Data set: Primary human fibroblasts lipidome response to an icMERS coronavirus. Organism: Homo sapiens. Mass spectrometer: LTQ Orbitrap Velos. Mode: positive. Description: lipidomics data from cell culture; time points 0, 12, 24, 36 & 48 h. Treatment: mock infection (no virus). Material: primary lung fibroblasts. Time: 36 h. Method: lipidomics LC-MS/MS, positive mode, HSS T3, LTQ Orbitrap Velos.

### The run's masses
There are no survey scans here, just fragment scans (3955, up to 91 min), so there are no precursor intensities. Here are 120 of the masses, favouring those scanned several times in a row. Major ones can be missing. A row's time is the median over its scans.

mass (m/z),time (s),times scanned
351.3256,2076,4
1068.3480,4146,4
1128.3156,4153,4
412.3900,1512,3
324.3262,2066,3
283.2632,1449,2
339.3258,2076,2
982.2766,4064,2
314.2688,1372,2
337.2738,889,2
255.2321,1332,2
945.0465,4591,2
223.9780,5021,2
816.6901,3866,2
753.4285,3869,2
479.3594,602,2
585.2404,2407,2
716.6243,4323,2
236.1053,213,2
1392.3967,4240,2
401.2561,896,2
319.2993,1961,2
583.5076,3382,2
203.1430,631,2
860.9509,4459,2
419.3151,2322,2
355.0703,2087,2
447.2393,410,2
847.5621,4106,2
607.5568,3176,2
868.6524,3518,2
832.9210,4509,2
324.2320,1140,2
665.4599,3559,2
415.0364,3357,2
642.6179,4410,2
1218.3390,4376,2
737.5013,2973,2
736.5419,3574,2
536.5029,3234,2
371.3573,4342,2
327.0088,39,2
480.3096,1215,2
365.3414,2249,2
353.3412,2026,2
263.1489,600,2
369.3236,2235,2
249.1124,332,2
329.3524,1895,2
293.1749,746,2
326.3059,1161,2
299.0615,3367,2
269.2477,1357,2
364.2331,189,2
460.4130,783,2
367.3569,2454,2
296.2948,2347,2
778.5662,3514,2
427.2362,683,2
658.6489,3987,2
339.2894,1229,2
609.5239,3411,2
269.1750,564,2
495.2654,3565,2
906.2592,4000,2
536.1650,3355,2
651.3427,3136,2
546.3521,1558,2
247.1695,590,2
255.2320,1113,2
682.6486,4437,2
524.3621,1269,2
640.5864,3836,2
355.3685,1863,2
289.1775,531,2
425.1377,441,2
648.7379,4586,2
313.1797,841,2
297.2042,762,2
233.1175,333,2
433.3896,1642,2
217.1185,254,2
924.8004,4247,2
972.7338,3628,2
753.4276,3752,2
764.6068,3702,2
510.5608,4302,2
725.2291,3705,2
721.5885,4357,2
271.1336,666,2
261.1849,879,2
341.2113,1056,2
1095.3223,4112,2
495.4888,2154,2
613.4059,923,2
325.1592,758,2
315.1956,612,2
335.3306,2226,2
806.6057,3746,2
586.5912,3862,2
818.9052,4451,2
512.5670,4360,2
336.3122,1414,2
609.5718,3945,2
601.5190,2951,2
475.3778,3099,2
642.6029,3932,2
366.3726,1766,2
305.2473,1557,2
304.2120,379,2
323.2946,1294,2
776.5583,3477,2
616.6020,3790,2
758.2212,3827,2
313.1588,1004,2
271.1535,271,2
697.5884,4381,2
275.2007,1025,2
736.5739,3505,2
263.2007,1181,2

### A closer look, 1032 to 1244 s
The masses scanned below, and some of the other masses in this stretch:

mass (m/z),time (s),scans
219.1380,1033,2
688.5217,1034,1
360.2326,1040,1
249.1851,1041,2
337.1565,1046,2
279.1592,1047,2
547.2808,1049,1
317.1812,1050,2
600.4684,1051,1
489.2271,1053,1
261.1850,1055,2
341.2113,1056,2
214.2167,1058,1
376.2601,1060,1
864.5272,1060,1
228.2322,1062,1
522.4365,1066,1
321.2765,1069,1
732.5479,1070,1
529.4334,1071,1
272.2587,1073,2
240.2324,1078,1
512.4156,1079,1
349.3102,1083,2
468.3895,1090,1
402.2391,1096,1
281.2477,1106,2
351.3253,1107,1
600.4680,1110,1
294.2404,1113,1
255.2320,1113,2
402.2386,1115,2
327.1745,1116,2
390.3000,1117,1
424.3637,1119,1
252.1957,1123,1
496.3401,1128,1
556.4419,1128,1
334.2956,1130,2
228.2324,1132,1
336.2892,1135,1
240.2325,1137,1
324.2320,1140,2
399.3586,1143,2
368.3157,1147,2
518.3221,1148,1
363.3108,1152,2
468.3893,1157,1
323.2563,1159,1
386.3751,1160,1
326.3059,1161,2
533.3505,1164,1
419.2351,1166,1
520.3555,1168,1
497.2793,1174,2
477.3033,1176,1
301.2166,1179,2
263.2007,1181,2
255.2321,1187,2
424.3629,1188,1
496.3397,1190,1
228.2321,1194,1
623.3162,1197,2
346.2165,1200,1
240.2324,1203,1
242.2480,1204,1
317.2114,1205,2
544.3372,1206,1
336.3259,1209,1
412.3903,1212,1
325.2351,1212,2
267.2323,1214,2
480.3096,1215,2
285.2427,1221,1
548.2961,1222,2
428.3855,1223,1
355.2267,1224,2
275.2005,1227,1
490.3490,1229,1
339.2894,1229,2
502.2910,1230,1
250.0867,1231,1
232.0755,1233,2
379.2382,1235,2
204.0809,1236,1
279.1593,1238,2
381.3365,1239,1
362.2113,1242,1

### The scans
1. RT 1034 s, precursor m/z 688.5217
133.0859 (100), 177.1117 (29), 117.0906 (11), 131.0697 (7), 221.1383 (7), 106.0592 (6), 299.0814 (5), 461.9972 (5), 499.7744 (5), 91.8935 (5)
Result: Tentatively CCCCCCCCCCCCOCCOCCOCCOCCOCCOCCOCCOCCOCCOCCOCCO or a related isomer (C34H70O12, [M+NH4]+). Confidence 0.65. Likely class: Organooxygen compounds.
Fragment ions: 117.0906 C6H13O2+; 131.0697 C6H11O3+; 133.0859 C6H13O3+; 177.1117 C8H17O4+; 221.1383 C10H21O5+

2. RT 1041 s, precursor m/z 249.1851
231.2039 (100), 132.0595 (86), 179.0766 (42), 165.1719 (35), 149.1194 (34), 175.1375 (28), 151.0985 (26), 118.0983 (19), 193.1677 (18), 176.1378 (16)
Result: Composition C16H25O2+; not identified further. This scan alone may not settle the call. Much of the strong signal is not assigned to this ion.

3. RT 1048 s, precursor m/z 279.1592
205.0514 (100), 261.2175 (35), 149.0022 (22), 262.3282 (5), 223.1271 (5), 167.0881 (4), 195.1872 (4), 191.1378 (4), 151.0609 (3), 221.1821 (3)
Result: Composition C16H23O4+; not identified further. This scan alone may not settle the call. Much of the strong signal is not assigned to this ion.

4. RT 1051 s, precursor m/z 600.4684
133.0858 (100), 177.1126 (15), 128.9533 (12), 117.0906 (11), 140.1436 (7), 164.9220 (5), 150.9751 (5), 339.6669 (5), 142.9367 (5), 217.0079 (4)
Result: Likely Polidocanol, CCCCCCCCCCCCOCCOCCOCCOCCOCCOCCOCCOCCOCCO or a close isomer (C30H62O10, [M+NH4]+). Confidence 0.86. Likely class: Organooxygen compounds.
Fragment ions: 117.0906 C6H13O2+; 133.0858 C6H13O3+; 177.1126 C8H17O4+

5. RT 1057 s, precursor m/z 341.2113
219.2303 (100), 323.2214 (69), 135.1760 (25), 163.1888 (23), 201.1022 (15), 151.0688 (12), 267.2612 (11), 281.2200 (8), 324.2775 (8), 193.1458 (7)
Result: Composition C22H29O3+; not identified further. This scan alone may not settle the call. Much of the strong signal is not assigned to this ion.

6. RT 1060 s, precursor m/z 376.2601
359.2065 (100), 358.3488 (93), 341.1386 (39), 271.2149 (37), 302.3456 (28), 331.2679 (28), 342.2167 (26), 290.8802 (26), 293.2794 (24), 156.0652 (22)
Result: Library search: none. No confident formula. Small ions: 156.0652 C7H10NO3+.

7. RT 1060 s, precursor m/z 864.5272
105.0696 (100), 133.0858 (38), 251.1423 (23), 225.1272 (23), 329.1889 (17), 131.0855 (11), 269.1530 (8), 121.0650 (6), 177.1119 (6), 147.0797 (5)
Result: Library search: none. No confident formula. Small ions: 133.0858 C6H13O3+, 131.0855 C10H11+, 121.0650 C8H9O+, 105.0696 C8H9+. Possible markers: 133.0858 (polyethylene glycol unit).

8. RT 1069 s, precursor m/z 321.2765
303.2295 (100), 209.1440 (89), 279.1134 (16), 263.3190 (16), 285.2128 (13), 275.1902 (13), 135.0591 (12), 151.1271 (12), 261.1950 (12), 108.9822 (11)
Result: Best ion formula, uncertain: C19H38NaO2+. This scan alone may not settle the call. Much of the strong signal is not assigned to this ion.

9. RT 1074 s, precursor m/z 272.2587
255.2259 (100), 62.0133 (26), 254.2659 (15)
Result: Composition C16H34NO2+; not identified further. This scan alone may not settle the call. Much of the strong signal is not assigned to this ion.

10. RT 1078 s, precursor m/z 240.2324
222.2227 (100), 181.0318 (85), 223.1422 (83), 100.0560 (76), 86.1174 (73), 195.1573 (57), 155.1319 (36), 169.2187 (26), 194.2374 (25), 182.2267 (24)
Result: Best ion formula, uncertain: C15H30NO+. Much of the strong signal is not assigned to this ion.

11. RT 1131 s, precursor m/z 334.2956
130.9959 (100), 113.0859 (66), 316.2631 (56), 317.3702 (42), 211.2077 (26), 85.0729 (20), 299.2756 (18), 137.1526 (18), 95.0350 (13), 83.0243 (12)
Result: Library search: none. No confident formula. Small ions: 95.0350 C3H3N4+, 83.0243 C3H3N2O+.

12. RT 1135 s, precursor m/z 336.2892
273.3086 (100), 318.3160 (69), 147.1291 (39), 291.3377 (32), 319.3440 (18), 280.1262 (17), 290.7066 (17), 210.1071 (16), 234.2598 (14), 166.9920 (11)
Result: Best ion formula, uncertain: C21H38NO2+. Much of the strong signal is not assigned to this ion.

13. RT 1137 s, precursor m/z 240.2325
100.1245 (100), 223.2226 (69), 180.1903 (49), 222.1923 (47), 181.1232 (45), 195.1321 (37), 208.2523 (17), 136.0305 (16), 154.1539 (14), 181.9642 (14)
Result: Best ion formula, uncertain: C15H30NO+. Much of the strong signal is not assigned to this ion.

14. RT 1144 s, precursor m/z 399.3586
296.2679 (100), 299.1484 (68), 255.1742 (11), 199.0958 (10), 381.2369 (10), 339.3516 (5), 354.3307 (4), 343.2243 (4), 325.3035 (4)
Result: Composition C23H47N2O3+; not identified further. This scan alone may not settle the call. Much of the strong signal is not assigned to this ion.

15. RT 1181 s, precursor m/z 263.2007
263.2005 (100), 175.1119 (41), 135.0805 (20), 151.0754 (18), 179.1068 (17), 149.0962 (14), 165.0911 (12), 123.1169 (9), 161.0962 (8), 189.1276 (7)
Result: Composition C17H27O2+; not identified further. Confidence 0.99.
Fragment ions: 123.1169 C9H15+; 135.0805 C9H11O+; 149.0962 C10H13O+; 151.0754 C9H11O2+; 161.0962 C11H13O+; 165.0911 C10H13O2+ (loss of C7H14); 175.1119 C12H15O+ (loss of C5H12O); 179.1068 C11H15O2+ (loss of C6H12); 189.1276 C13H17O+ (loss of C4H10O); 263.2005 C17H27O2+ precursor

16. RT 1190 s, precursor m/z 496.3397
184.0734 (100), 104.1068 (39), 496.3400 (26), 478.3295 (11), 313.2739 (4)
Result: Lipid: LPC 16:0 (C24H50NO7P, [M+H]+).
Fragment ions: 104.1068 C5H14NO+; 184.0734 C5H15NO4P+; 478.3295 C24H49NO6P+ (loss of H2O); 496.3400 C24H51NO7P+ precursor

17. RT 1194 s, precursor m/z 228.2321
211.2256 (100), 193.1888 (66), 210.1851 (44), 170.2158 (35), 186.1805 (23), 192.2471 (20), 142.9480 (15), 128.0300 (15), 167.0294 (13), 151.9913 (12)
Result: Best ion formula, uncertain: C14H30NO+. This scan alone may not settle the call. Much of the strong signal is not assigned to this ion.

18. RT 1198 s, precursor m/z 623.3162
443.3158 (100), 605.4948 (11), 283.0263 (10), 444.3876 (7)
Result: Composition C27H53NaO12P+; not identified further. This scan alone may not settle the call.

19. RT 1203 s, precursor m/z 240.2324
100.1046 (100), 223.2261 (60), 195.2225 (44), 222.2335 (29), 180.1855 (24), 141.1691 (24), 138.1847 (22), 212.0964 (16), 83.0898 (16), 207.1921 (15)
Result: Best ion formula, uncertain: C15H30NO+. This scan alone may not settle the call. Much of the strong signal is not assigned to this ion.

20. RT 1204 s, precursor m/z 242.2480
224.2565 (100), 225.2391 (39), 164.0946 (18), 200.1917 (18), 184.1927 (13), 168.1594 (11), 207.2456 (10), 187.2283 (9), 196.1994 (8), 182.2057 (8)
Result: Best ion formula, uncertain: C15H32NO+. This scan alone may not settle the call. Much of the strong signal is not assigned to this ion.

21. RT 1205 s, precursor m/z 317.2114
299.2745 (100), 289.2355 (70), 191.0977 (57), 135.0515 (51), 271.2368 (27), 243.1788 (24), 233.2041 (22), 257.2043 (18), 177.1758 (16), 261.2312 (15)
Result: Composition C20H29O3+; not identified further. This scan alone may not settle the call. Much of the strong signal is not assigned to this ion.

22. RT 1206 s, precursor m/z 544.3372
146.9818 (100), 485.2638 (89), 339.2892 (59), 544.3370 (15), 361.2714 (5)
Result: Likely formula C26H52NO7P ([M+Na]+, ion C26H52NNaO7P+). Confidence 0.99. Likely class: Glycerophospholipids.
Fragment ions: 146.9818 C2H5NaO4P+; 339.2892 C21H39O3+; 361.2714 C21H38NaO3+; 485.2638 C23H43NaO7P+ (loss of C3H9N); 544.3370 C26H52NNaO7P+ precursor

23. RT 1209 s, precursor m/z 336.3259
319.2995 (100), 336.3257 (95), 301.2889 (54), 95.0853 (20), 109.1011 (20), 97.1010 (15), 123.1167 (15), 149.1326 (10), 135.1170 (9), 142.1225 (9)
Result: Composition C22H42NO+; not identified further. Confidence 0.99.
Fragment ions: 95.0853 C7H11+; 97.1010 C7H13+; 109.1011 C8H13+; 123.1167 C9H15+; 135.1170 C10H15+; 142.1225 C8H16NO+; 149.1326 C11H17+; 301.2889 C22H37+ (loss of H2O + NH3); 319.2995 C22H39O+ (loss of NH3); 336.3257 C22H42NO+ precursor

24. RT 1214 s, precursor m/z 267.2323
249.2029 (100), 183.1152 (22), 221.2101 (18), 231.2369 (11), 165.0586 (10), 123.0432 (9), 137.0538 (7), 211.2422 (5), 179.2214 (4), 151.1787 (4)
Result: Composition C17H31O2+; not identified further. This scan alone may not settle the call. Much of the strong signal is not assigned to this ion.

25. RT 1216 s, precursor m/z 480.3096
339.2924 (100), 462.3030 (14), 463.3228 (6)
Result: Composition C23H47NO7P+; not identified further. This scan alone may not settle the call.

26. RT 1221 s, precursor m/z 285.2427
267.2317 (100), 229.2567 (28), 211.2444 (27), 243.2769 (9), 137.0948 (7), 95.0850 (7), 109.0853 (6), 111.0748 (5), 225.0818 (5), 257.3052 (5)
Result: Likely formula C17H32O3 ([M+H]+, ion C17H33O3+). Confidence 0.79.
Fragment ions: 95.0850 C7H11+; 267.2317 C17H31O2+ (loss of H2O)

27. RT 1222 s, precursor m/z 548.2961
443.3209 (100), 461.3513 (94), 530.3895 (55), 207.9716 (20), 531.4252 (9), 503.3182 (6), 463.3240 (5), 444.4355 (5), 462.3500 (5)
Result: Composition C24H48NNaO9P+; not identified further. This scan alone may not settle the call. Much of the strong signal is not assigned to this ion.

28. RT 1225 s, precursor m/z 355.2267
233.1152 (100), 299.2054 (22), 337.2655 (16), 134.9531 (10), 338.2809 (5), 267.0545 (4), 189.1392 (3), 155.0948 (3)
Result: Composition C23H31O3+; not identified further. This scan alone may not settle the call.

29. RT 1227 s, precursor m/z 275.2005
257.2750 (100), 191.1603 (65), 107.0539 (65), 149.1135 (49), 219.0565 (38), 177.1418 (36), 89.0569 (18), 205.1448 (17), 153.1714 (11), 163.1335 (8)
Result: Composition C18H27O2+; not identified further. This scan alone may not settle the call. Much of the strong signal is not assigned to this ion.

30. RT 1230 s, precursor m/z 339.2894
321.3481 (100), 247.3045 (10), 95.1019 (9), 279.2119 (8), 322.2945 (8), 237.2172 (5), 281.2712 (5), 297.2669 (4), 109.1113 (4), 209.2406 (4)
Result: Composition C21H39O3+; not identified further. This scan alone may not settle the call. Much of the strong signal is not assigned to this ion.

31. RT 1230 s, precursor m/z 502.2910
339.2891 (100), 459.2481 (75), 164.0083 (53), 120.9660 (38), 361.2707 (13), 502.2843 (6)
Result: [M+Na]+ of C23H46NO7P. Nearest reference: LPE 18:1; the fit is partial. The chain is known only by its carbons and double bonds. Belongs to lysophosphatidylethanolamine.
Fragment ions: 164.0083 C2H8NNaO4P+; 339.2891 C21H39O3+; 361.2707 C21H38NaO3+; 459.2481 C21H41NaO7P+ (loss of C2H5N)

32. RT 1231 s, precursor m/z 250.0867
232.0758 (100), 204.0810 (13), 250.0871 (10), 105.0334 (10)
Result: Composition C16H12NO2+; not identified further. Confidence 1.00.
Fragment ions: 105.0334 C7H5O+; 204.0810 C15H10N+ (loss of CH2O2); 232.0758 C16H10NO+ (loss of H2O); 250.0871 C16H12NO2+ precursor

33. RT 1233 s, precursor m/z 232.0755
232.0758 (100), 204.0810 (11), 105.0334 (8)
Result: Composition C16H10NO+; not identified further. Confidence 1.00.
Fragment ions: 105.0334 C7H5O+; 204.0810 C15H10N+ (loss of CO); 232.0758 C16H10NO+ precursor
Possible structures for C16H11NO2 [M+H-H2O]+ (probability): Benzoxiquine, O=C(Oc1cccc2cccnc12)c1ccccc1 (0.14); something else (0.86)

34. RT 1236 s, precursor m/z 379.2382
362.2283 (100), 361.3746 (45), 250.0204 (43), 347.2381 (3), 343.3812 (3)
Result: Best ion formula, uncertain: C24H31N2O2+. This scan alone may not settle the call. Much of the strong signal is not assigned to this ion.

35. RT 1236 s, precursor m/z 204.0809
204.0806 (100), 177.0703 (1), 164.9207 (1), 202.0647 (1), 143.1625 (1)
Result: Best ion formula, uncertain: C15H10N+.

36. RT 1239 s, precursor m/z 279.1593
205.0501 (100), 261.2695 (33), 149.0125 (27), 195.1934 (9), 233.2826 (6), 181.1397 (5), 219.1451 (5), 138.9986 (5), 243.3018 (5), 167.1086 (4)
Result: Composition C16H23O4+; not identified further. This scan alone may not settle the call. Much of the strong signal is not assigned to this ion.

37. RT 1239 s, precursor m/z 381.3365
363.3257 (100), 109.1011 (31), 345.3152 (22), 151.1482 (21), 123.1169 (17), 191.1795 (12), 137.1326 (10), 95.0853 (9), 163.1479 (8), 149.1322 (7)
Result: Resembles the [M+H]+ spectrum of FA 22:1 (m/z 339.3258); the precursor differs by +C2H2O. 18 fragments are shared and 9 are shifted. So [M+H]+ of C24H44O3. The scaffold is a hypothesis.
Fragment ions: 95.0853 C7H11+; 109.1011 C8H13+; 123.1169 C9H15+; 137.1326 C10H17+; 149.1322 C11H17+; 151.1482 C11H19+; 163.1479 C12H19+; 191.1795 C14H23+; 345.3152 C24H41O+ (loss of 2 H2O); 363.3257 C24H43O2+ (loss of H2O)

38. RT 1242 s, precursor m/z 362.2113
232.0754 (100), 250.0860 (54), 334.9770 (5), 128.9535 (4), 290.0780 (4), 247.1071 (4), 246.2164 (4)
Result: [M+H]+ of C24H27NO2; best candidate, uncertain: Octocrylene, CCCCC(CC)COC(=O)C(C#N)=C(c1ccccc1)c1ccccc1. Confidence 0.62. Likely class: Benzene and substituted derivatives.
Fragment ions: 232.0754 C16H10NO+; 250.0860 C16H12NO2+
Possible structures for C24H27NO2 [M+H]+ (probability): Octocrylene, CCCCC(CC)COC(=O)C(C#N)=C(c1ccccc1)c1ccccc1 (0.62); something else (0.38)

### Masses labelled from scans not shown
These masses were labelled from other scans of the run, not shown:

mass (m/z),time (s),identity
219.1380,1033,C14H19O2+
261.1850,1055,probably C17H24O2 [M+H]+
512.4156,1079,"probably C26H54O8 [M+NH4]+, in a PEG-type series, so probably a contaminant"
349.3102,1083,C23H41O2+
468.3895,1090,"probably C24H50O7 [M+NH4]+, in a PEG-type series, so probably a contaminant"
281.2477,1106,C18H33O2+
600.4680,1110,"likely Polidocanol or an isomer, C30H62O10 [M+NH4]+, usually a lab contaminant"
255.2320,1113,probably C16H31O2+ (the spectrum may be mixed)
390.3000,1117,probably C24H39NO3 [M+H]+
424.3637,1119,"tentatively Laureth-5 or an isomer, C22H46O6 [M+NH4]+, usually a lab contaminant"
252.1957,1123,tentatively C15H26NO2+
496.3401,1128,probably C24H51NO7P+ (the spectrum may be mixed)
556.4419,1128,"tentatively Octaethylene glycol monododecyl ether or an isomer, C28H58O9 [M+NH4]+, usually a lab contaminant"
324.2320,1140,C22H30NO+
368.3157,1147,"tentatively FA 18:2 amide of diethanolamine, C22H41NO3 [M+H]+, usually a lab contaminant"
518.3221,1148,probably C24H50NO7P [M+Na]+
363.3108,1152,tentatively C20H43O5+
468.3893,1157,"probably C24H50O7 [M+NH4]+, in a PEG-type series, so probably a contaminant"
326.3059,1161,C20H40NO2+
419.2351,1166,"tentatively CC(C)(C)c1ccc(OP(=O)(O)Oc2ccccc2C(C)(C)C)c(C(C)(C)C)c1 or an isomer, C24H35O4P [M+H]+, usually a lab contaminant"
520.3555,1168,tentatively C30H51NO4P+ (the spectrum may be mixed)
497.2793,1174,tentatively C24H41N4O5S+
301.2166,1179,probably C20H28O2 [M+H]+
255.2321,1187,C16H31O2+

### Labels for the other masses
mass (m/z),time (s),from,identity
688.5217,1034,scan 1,"tentatively CCCCCCCCCCCCOCCOCCOCCOCCOCCOCCOCCOCCOCCOCCOCCO or an isomer, C34H70O12 [M+NH4]+, usually a lab contaminant"
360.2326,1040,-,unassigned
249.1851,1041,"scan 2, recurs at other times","probably C16H25O2+ (the spectrum may be mixed) (perhaps background, or a peak's tail)"
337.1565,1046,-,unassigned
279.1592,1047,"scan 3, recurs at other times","probably C16H23O4+ (the spectrum may be mixed) (perhaps background, or a peak's tail)"
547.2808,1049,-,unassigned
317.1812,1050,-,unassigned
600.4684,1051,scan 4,"likely Polidocanol or an isomer, C30H62O10 [M+NH4]+, usually a lab contaminant"
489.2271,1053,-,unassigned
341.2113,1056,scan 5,probably C22H29O3+ (the spectrum may be mixed)
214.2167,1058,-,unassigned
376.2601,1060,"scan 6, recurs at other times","unassigned (perhaps background, or a peak's tail)"
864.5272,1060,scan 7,unassigned
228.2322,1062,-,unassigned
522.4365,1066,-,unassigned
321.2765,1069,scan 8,tentatively C19H38NaO2+ (the spectrum may be mixed)
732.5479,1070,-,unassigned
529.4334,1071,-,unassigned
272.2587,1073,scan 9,probably C16H34NO2+ (the spectrum may be mixed)
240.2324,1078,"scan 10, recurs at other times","tentatively C15H30NO+ (the spectrum may be mixed) (perhaps background, or a peak's tail)"
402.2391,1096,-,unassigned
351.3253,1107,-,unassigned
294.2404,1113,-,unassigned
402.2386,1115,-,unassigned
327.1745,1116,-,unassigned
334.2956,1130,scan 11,unassigned
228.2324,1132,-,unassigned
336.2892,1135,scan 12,tentatively C21H38NO2+ (the spectrum may be mixed)
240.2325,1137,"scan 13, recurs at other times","tentatively C15H30NO+ (the spectrum may be mixed) (perhaps background, or a peak's tail)"
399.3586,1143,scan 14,probably C23H47N2O3+ (the spectrum may be mixed)
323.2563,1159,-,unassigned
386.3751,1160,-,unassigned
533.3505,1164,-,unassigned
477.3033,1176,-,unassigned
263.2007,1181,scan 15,C17H27O2+
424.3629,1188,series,"likely an ethoxylated polymer, in a series with steps of C2H4O"
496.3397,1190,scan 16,"LPC 16:0, C24H50NO7P [M+H]+"
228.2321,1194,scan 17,tentatively C14H30NO+ (the spectrum may be mixed)
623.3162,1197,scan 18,probably C27H53NaO12P+
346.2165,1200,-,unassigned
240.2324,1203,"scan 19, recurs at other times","tentatively C15H30NO+ (the spectrum may be mixed) (perhaps background, or a peak's tail)"
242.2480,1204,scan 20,tentatively C15H32NO+ (the spectrum may be mixed)
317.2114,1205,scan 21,probably C20H29O3+ (the spectrum may be mixed)
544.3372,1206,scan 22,probably C26H52NO7P [M+Na]+
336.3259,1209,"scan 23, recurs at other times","C22H42NO+ (perhaps background, or a peak's tail)"
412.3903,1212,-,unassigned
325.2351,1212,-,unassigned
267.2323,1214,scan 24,probably C17H31O2+ (the spectrum may be mixed)
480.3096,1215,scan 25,probably C23H47NO7P+
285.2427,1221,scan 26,probably C17H32O3 [M+H]+
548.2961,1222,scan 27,probably C24H48NNaO9P+ (the spectrum may be mixed)
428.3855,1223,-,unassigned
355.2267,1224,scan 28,probably C23H31O3+
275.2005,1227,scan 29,probably C18H27O2+ (the spectrum may be mixed)
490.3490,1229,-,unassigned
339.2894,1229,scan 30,probably C21H39O3+ (the spectrum may be mixed)
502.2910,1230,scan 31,"tentatively LPE 18:1 or an isomer, C23H46NO7P [M+Na]+"
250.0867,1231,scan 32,C16H12NO2+
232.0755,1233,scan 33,C16H10NO+
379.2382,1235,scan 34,tentatively C24H31N2O2+ (the spectrum may be mixed)
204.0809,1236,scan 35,tentatively C15H10N+
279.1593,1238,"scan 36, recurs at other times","probably C16H23O4+ (the spectrum may be mixed) (perhaps background, or a peak's tail)"
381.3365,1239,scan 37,probably C24H44O3 [M+H]+
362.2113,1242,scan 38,"tentatively Octocrylene, C24H27NO2 [M+H]+, usually a lab contaminant"